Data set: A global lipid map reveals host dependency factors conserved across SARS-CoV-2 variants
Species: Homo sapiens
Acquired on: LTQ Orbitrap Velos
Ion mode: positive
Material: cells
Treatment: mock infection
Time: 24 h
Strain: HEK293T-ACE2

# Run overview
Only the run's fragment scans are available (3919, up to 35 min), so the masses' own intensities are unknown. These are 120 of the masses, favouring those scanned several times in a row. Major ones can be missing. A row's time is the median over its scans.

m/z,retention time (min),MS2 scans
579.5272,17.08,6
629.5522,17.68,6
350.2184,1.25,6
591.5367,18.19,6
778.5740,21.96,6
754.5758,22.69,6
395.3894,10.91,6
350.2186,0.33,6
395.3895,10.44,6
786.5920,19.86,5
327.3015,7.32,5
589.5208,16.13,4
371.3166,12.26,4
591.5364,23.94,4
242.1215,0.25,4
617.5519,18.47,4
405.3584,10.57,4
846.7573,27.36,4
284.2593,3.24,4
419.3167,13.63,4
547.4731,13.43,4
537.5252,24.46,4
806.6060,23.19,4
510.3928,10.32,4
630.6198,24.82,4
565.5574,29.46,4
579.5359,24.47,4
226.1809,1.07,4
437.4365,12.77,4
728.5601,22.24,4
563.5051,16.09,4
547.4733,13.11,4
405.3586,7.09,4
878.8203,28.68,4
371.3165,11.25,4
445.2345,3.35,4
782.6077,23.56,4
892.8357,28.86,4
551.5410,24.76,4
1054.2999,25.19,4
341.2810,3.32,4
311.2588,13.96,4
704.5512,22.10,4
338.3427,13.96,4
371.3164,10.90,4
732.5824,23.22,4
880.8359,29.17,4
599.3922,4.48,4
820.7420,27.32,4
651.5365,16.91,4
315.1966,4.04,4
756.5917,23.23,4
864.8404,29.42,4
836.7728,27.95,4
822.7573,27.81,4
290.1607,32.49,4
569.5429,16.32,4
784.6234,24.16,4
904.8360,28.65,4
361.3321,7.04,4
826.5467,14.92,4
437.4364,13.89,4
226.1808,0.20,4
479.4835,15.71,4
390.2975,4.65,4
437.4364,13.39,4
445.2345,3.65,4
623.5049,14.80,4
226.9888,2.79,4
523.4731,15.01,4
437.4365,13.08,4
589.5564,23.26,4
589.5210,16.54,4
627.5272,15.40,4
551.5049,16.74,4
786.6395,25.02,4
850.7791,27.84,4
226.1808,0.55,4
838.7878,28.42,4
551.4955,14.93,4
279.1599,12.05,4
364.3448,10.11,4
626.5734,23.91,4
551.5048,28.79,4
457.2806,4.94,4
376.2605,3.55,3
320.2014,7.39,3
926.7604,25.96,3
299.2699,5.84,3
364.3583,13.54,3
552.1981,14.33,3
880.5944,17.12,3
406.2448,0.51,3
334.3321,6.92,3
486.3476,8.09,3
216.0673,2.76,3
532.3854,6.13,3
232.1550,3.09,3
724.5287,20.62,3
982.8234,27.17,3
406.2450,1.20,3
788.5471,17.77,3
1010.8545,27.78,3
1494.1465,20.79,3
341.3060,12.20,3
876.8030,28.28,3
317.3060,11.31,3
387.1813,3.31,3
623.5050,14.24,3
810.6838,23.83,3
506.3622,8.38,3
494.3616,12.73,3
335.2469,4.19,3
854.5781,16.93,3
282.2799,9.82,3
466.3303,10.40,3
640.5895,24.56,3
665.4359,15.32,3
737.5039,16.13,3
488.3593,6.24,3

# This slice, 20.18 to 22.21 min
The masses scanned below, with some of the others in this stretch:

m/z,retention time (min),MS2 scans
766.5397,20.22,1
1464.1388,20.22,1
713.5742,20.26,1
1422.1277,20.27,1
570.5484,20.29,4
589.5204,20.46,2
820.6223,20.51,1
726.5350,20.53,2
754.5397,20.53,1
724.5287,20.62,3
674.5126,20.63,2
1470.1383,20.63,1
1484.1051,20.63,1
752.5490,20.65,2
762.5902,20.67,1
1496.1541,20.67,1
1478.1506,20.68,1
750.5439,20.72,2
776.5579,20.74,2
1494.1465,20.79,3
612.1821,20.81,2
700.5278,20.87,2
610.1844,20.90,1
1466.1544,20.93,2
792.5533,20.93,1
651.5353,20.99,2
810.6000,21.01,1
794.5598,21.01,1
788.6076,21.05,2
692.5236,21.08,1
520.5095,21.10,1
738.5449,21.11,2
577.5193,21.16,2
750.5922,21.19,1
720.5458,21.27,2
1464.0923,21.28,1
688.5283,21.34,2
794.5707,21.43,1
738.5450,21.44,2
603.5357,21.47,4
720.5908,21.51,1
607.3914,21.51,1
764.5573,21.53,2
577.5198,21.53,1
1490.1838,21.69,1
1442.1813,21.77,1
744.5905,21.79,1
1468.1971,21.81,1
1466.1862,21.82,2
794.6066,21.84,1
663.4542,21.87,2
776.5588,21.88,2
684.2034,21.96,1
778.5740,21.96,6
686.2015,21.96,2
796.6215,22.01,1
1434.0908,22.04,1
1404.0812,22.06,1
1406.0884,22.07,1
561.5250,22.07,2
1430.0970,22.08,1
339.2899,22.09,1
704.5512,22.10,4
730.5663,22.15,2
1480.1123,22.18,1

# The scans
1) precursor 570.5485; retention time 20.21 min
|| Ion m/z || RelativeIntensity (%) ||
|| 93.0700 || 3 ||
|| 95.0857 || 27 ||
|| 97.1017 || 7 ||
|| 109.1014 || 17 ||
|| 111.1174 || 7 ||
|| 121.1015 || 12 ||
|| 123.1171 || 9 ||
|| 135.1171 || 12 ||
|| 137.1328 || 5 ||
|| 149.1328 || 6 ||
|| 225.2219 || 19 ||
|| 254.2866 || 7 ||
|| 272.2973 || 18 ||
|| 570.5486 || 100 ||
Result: Tentative composition C35H72NO4+. A better scan would help confirm this.
Peaks:
- 93.0700: C7H9+
- 95.0857: C7H11+
- 97.1017: C7H13+
- 109.1014: C8H13+
- 111.1174: C8H15+
- 121.1015: C9H13+
- 123.1171: C9H15+
- 135.1171: C10H15+
- 137.1328: C10H17+
- 149.1328: C11H17+
- 225.2219: C15H29O+
- 570.5486: C35H72NO4+ (precursor)

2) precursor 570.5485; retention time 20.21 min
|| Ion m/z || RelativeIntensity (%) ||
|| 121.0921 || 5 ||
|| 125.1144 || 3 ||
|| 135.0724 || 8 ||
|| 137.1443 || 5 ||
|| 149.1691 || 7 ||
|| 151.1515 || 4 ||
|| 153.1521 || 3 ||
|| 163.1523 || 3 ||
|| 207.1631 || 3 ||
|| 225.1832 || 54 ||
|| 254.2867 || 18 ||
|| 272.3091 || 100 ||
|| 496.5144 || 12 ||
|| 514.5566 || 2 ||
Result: Tentative composition C35H72NO4+. A better scan would help confirm this. Some main peaks are unassigned, so the spectrum may be mixed.

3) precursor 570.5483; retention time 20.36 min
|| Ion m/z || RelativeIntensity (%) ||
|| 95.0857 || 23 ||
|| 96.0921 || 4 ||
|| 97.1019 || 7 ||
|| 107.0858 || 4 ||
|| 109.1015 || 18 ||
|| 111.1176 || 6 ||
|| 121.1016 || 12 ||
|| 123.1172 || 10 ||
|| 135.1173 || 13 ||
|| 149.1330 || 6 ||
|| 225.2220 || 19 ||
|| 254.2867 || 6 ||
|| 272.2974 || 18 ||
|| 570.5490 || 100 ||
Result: Tentative composition C35H72NO4+. A better scan would help confirm this.
Peaks:
- 95.0857: C7H11+
- 97.1019: C7H13+
- 107.0858: C8H11+
- 109.1015: C8H13+
- 111.1176: C8H15+
- 121.1016: C9H13+
- 123.1172: C9H15+
- 135.1173: C10H15+
- 149.1330: C11H17+
- 225.2220: C15H29O+
- 570.5490: C35H72NO4+ (precursor)

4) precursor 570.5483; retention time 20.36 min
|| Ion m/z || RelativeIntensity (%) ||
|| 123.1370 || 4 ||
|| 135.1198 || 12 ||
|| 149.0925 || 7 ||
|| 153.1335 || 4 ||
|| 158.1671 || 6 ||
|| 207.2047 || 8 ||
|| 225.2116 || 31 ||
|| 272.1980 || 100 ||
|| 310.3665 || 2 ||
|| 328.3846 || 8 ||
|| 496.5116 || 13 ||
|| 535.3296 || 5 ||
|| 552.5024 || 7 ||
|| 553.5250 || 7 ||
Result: Tentative composition C35H72NO4+.
Peaks:
- 496.5116: C32H66NO2+

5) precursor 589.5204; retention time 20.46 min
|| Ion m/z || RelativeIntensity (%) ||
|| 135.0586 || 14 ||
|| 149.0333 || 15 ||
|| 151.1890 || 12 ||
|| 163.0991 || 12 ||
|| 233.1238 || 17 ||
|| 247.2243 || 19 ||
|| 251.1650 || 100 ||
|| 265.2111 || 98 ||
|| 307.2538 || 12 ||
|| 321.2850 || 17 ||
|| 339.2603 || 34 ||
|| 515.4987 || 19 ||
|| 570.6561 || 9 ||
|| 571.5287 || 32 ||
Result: Composition C38H69O4+; not identified further. A better scan would help confirm this. Some main peaks are unassigned, so the spectrum may be mixed.

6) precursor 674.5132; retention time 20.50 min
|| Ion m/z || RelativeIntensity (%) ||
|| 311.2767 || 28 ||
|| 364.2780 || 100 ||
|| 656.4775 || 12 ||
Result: Tentative composition C37H73NO7P+. A better scan would help confirm this.
Peaks:
- 656.4775: C37H69O7P+•

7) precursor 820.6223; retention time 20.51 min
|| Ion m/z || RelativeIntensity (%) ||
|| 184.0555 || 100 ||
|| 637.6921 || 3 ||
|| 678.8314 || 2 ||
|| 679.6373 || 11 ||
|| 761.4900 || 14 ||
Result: Tentative composition C48H87NO7P+. Some main peaks are unassigned, so the spectrum may be mixed.

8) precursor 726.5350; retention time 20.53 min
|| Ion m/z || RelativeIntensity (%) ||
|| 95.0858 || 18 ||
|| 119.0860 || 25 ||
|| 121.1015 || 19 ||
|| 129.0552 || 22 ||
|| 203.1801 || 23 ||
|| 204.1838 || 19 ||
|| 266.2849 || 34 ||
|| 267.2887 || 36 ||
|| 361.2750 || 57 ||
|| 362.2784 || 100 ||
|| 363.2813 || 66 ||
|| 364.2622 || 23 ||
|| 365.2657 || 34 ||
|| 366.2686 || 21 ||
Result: Tentative composition C41H75NO7P+. The selected precursor is its M+2 isotope peak.

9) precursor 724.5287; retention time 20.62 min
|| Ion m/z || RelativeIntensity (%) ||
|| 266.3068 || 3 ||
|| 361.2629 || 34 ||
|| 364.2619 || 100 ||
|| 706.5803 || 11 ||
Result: Tentative composition C41H75NO7P+. Class: Glycerophospholipids.
Peaks:
- 361.2629: C22H35NO3+•
- 364.2619: C18H39NO4P+

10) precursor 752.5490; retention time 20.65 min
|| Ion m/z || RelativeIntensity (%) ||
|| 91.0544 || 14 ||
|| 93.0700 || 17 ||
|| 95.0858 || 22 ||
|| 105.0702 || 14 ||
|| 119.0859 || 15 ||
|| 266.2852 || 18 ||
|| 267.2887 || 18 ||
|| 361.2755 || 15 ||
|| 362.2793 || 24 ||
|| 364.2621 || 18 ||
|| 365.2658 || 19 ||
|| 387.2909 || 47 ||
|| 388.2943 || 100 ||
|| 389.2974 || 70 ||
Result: Small ions: 119.0859 C9H11+, 105.0702 C8H9+, 95.0858 C7H11+, 93.0700 C7H9+, 91.0544 C7H7+. No formula scored well. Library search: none.

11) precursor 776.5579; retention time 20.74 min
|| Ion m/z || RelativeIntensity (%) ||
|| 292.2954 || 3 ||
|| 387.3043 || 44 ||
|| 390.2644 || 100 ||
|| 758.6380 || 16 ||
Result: Tentative composition C45H79NO7P+. A better scan would help confirm this.
Peaks:
- 390.2644: C23H36NO4+

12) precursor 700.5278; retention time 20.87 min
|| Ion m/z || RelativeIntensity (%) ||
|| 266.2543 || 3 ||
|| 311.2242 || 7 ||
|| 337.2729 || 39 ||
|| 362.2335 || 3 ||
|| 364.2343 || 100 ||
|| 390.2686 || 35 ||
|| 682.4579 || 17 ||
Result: Composition C39H75NO7P+; not identified further. A better scan would help confirm this.

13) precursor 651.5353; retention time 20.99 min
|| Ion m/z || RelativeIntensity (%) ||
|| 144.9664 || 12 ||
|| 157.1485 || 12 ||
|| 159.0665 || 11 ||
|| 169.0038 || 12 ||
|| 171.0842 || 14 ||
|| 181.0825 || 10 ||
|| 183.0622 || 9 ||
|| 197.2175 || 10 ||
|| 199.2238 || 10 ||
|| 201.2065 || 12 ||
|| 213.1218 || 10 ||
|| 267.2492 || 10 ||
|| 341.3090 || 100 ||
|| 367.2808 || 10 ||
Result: Composition C43H71O4+; not identified further. A better scan would help confirm this. Some main peaks are unassigned, so the spectrum may be mixed.

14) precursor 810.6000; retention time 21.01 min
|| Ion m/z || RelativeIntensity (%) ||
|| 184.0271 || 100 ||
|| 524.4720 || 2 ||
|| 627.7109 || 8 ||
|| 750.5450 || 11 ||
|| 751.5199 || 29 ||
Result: Tentatively the lipid PC 36:1 (C44H86NO8P, [M+Na]+).
Peaks:
- 750.5450: C41H78NNaO7P+

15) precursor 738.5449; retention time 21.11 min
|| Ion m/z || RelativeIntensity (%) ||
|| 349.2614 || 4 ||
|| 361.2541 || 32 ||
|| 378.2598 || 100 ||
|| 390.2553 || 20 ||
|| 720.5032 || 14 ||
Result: Composition C42H77NO7P+; not identified further. A better scan would help confirm this.

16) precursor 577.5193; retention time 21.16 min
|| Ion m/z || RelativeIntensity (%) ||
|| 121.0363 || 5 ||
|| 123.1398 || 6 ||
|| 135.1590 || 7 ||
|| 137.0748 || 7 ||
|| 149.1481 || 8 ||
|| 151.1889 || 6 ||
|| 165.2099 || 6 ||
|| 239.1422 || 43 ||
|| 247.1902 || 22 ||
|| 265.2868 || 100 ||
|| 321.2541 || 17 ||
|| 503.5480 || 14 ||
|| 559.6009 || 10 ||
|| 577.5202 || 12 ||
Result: Tentative composition C37H69O4+. A better scan would help confirm this.

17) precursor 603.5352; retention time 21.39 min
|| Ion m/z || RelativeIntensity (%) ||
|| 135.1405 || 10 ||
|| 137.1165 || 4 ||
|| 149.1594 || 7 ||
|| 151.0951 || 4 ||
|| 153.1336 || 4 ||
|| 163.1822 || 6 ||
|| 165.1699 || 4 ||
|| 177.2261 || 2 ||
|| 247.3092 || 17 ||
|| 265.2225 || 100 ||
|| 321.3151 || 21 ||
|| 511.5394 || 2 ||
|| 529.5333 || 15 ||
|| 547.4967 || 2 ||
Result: Tentative composition C39H71O4+. Some main peaks are unassigned, so the spectrum may be mixed.

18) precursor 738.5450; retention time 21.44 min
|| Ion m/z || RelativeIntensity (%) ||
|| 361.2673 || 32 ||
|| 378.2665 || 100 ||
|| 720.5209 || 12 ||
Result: Tentatively the lipid PC 34:3 (C42H78NO8P, [M+H-H2O]+).
Peaks:
- 378.2665: C22H36NO4+

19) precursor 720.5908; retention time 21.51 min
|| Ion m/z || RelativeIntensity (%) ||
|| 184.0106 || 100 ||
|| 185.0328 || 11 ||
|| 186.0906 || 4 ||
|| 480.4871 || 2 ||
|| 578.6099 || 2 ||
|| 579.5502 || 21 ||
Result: Tentative composition C40H83NO7P+. Another ion of the same compound would help confirm this. Some main peaks are unassigned, so the spectrum may be mixed.

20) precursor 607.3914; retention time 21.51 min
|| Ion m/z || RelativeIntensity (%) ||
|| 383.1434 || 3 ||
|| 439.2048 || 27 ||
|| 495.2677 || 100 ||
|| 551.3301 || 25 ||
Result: Ion C38H56O4P+, likely [M+H]+ of C38H55O4P; structure open. Class: Organic phosphoric acids and derivatives.
Peaks:
- 439.2048: C26H32O4P+
- 495.2677: C30H40O4P+
- 551.3301: C34H48O4P+
Possible structures for C38H55O4P [M+H]+ (probability):
- 16% CC(C)(C)c1ccc(OP(=O)(Oc2ccc(C(C)(C)C)cc2C(C)(C)C)Oc2ccc(C(C)(C)C)cc2C(C)(C)C)cc1 (in silico)
- 4% (2-tert-butylphenyl) bis(2,4-ditert-butylphenyl) phosphate, CC(C)(C)c1ccc(OP(=O)(Oc2ccccc2C(C)(C)C)Oc2ccc(C(C)(C)C)cc2C(C)(C)C)c(C(C)(C)C)c1
- 80% something else

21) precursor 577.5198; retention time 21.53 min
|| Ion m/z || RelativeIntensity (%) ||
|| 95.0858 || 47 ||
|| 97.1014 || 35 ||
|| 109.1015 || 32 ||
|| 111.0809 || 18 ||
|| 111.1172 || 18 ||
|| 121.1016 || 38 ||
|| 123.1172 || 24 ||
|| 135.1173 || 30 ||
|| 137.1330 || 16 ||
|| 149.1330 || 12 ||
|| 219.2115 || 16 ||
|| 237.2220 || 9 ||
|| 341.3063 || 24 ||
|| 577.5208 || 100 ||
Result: Ion C37H69O4+, likely [M+H-H2O]+ of C37H70O5; structure open.
Peaks:
- 95.0858: C7H11+
- 97.1014: C7H13+
- 109.1015: C8H13+
- 111.0809: C7H11O+
- 111.1172: C8H15+
- 121.1016: C9H13+
- 123.1172: C9H15+
- 135.1173: C10H15+
- 137.1330: C10H17+
- 149.1330: C11H17+
- 219.2115: C16H27+
- 237.2220: C16H29O+
- 341.3063: C21H41O3+
- 577.5208: C37H69O4+ (precursor)

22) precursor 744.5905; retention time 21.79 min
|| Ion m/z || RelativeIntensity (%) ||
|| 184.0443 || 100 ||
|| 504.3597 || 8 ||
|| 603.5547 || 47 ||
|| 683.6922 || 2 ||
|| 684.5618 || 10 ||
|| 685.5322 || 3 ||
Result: Tentative composition C42H83NO7P+.

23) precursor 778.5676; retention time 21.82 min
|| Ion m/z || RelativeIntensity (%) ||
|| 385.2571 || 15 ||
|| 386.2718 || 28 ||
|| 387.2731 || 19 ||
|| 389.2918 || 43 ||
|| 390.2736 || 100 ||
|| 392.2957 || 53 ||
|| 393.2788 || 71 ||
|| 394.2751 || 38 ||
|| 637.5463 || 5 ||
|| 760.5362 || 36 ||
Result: Tentative composition C45H79NO7P+. The selected precursor is its M+2 isotope peak.

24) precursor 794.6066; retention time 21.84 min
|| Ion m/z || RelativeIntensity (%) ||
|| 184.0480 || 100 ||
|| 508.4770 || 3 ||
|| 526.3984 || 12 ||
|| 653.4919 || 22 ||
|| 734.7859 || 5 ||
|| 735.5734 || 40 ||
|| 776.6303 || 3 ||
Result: Tentative composition C46H85NO7P+. A better scan would help confirm this.

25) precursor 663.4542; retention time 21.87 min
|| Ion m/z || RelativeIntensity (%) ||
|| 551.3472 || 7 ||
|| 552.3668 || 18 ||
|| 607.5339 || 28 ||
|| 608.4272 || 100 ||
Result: Composition C42H64O4P+; not identified further. A better scan would help confirm this.

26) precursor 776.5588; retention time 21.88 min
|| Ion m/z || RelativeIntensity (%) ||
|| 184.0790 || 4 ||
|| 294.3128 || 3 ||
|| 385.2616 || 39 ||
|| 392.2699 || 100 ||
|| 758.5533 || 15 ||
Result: Tentative composition C45H79NO7P+. A better scan would help confirm this.
Peaks:
- 758.5533: C45H77NO6P+

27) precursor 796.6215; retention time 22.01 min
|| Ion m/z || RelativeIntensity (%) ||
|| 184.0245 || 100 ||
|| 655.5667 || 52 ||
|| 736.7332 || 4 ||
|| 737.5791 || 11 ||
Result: Tentative composition C46H87NO7P+. A better scan would help confirm this.

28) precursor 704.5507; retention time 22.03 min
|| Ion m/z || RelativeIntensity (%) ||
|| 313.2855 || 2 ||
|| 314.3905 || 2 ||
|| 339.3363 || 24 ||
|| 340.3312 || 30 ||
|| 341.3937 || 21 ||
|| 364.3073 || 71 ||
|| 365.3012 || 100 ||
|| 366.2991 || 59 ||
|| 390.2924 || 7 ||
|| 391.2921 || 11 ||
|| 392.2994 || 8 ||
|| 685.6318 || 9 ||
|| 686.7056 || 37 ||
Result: Tentative composition C39H77NO7P+. The selected precursor is its M+2 isotope peak.

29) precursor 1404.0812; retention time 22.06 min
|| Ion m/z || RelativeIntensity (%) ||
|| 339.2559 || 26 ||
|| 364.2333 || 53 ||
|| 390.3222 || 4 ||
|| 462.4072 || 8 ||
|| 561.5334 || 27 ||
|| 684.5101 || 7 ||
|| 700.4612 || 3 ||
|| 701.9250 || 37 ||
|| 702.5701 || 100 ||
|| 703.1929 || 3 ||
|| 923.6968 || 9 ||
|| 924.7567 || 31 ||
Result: Tentative composition C78H153N2O14P2+. Another ion of the same compound would help confirm this. Some main peaks are unassigned, so the spectrum may be mixed.

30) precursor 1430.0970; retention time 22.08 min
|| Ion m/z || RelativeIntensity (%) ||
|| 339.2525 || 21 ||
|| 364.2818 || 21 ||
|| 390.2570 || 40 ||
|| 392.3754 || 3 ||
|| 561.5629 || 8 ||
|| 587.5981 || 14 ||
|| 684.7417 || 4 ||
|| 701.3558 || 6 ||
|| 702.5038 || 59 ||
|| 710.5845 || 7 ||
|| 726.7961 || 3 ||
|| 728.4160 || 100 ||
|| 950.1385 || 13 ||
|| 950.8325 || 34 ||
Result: Composition C78H156N2NaO14P2+; not identified further. Another ion of the same compound would help confirm this. Some main peaks are unassigned, so the spectrum may be mixed.

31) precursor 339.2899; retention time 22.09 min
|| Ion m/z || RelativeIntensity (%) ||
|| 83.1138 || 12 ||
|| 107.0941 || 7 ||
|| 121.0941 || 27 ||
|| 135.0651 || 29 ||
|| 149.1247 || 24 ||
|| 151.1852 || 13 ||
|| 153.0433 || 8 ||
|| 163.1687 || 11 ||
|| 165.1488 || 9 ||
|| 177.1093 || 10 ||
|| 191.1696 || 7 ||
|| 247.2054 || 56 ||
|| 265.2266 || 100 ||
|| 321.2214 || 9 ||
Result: Composition C21H39O3+; not identified further. A better scan would help confirm this. Some main peaks are unassigned, so the spectrum may be mixed.

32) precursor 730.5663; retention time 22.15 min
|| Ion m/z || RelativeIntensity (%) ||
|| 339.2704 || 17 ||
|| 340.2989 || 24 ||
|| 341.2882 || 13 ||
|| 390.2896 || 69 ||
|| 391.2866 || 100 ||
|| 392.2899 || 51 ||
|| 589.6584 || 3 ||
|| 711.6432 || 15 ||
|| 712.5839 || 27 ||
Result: Tentative composition C41H79NO7P+. The selected precursor is its M+2 isotope peak.

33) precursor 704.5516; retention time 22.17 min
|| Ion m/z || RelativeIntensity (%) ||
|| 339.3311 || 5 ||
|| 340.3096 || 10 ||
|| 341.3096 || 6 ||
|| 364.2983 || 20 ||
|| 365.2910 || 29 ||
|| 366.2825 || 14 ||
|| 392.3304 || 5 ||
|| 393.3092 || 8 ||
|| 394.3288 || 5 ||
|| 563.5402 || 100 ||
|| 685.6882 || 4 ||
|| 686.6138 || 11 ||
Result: Tentatively the lipid PE O-34:2 (C39H76NO7P, [M+H]+). The selected precursor is its M+2 isotope peak.

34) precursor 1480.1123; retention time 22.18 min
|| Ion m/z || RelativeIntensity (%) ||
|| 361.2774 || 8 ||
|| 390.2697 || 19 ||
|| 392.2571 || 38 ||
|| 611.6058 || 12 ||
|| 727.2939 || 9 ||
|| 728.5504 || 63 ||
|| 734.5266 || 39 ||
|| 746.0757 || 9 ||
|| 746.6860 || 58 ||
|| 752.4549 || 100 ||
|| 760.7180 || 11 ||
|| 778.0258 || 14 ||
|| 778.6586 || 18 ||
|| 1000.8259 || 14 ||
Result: Tentative composition C84H157N2O14P2+. Another ion of the same compound would help confirm this. Some main peaks are unassigned, so the spectrum may be mixed.

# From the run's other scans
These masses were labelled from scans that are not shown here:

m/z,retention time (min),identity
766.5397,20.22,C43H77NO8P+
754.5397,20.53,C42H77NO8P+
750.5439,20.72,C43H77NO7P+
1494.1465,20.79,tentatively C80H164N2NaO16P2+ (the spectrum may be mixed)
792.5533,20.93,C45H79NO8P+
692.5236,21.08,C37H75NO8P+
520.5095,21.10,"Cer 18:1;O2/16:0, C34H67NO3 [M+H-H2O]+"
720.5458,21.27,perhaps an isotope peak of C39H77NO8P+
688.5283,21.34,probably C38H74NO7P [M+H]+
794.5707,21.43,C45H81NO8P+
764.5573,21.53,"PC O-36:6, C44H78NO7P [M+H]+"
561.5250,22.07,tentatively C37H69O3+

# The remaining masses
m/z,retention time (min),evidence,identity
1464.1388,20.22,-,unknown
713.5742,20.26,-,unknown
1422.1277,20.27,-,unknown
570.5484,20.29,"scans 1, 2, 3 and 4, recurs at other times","tentatively C35H72NO4+ (perhaps background, or a peak's tail)"
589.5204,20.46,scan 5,probably C38H69O4+ (the spectrum may be mixed)
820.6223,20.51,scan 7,tentatively C48H87NO7P+ (the spectrum may be mixed)
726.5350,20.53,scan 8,perhaps an isotope peak of C41H75NO7P+
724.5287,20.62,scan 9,tentatively C41H75NO7P+
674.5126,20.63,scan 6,tentatively C37H73NO7P+
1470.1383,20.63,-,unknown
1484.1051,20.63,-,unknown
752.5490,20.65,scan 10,unknown
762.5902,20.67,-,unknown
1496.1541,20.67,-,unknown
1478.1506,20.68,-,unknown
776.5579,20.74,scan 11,tentatively C45H79NO7P+
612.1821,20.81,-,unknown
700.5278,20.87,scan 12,probably C39H75NO7P+
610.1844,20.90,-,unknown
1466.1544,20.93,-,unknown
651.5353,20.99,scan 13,probably C43H71O4+ (the spectrum may be mixed)
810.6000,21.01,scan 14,"tentatively PC 36:1, C44H86NO8P [M+Na]+"
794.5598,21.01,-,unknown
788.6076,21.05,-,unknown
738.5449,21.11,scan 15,probably C42H77NO7P+
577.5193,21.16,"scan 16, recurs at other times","tentatively C37H69O4+ (perhaps background, or a peak's tail)"
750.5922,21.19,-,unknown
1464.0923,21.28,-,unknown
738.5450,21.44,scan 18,"tentatively PC 34:3, C42H78NO8P [M+H-H2O]+"
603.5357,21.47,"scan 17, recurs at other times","tentatively C39H71O4+ (the spectrum may be mixed) (perhaps background, or a peak's tail)"
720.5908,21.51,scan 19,tentatively C40H83NO7P+ (the spectrum may be mixed)
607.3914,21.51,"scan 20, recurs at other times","probably C38H55O4P [M+H]+ (perhaps background, or a peak's tail)"
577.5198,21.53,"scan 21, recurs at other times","probably C37H70O5 [M+H-H2O]+ (perhaps background, or a peak's tail)"
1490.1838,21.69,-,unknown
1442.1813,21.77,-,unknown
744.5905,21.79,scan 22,tentatively C42H83NO7P+
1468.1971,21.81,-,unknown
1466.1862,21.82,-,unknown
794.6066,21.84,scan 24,tentatively C46H85NO7P+
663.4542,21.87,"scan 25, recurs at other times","probably C42H64O4P+ (perhaps background, or a peak's tail)"
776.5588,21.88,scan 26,tentatively C45H79NO7P+
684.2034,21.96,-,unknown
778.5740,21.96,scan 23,perhaps an isotope peak of C45H79NO7P+
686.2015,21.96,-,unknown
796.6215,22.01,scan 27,tentatively C46H87NO7P+
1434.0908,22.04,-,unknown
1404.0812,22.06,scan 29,tentatively C78H153N2O14P2+ (the spectrum may be mixed)
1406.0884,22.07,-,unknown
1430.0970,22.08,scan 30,probably C78H156N2NaO14P2+ (the spectrum may be mixed)
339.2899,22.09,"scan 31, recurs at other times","probably C21H39O3+ (the spectrum may be mixed) (perhaps background, or a peak's tail)"
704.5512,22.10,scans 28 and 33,perhaps an isotope peak of C39H77NO7P+
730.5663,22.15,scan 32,perhaps an isotope peak of C41H79NO7P+
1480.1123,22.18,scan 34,tentatively C84H157N2O14P2+ (the spectrum may be mixed)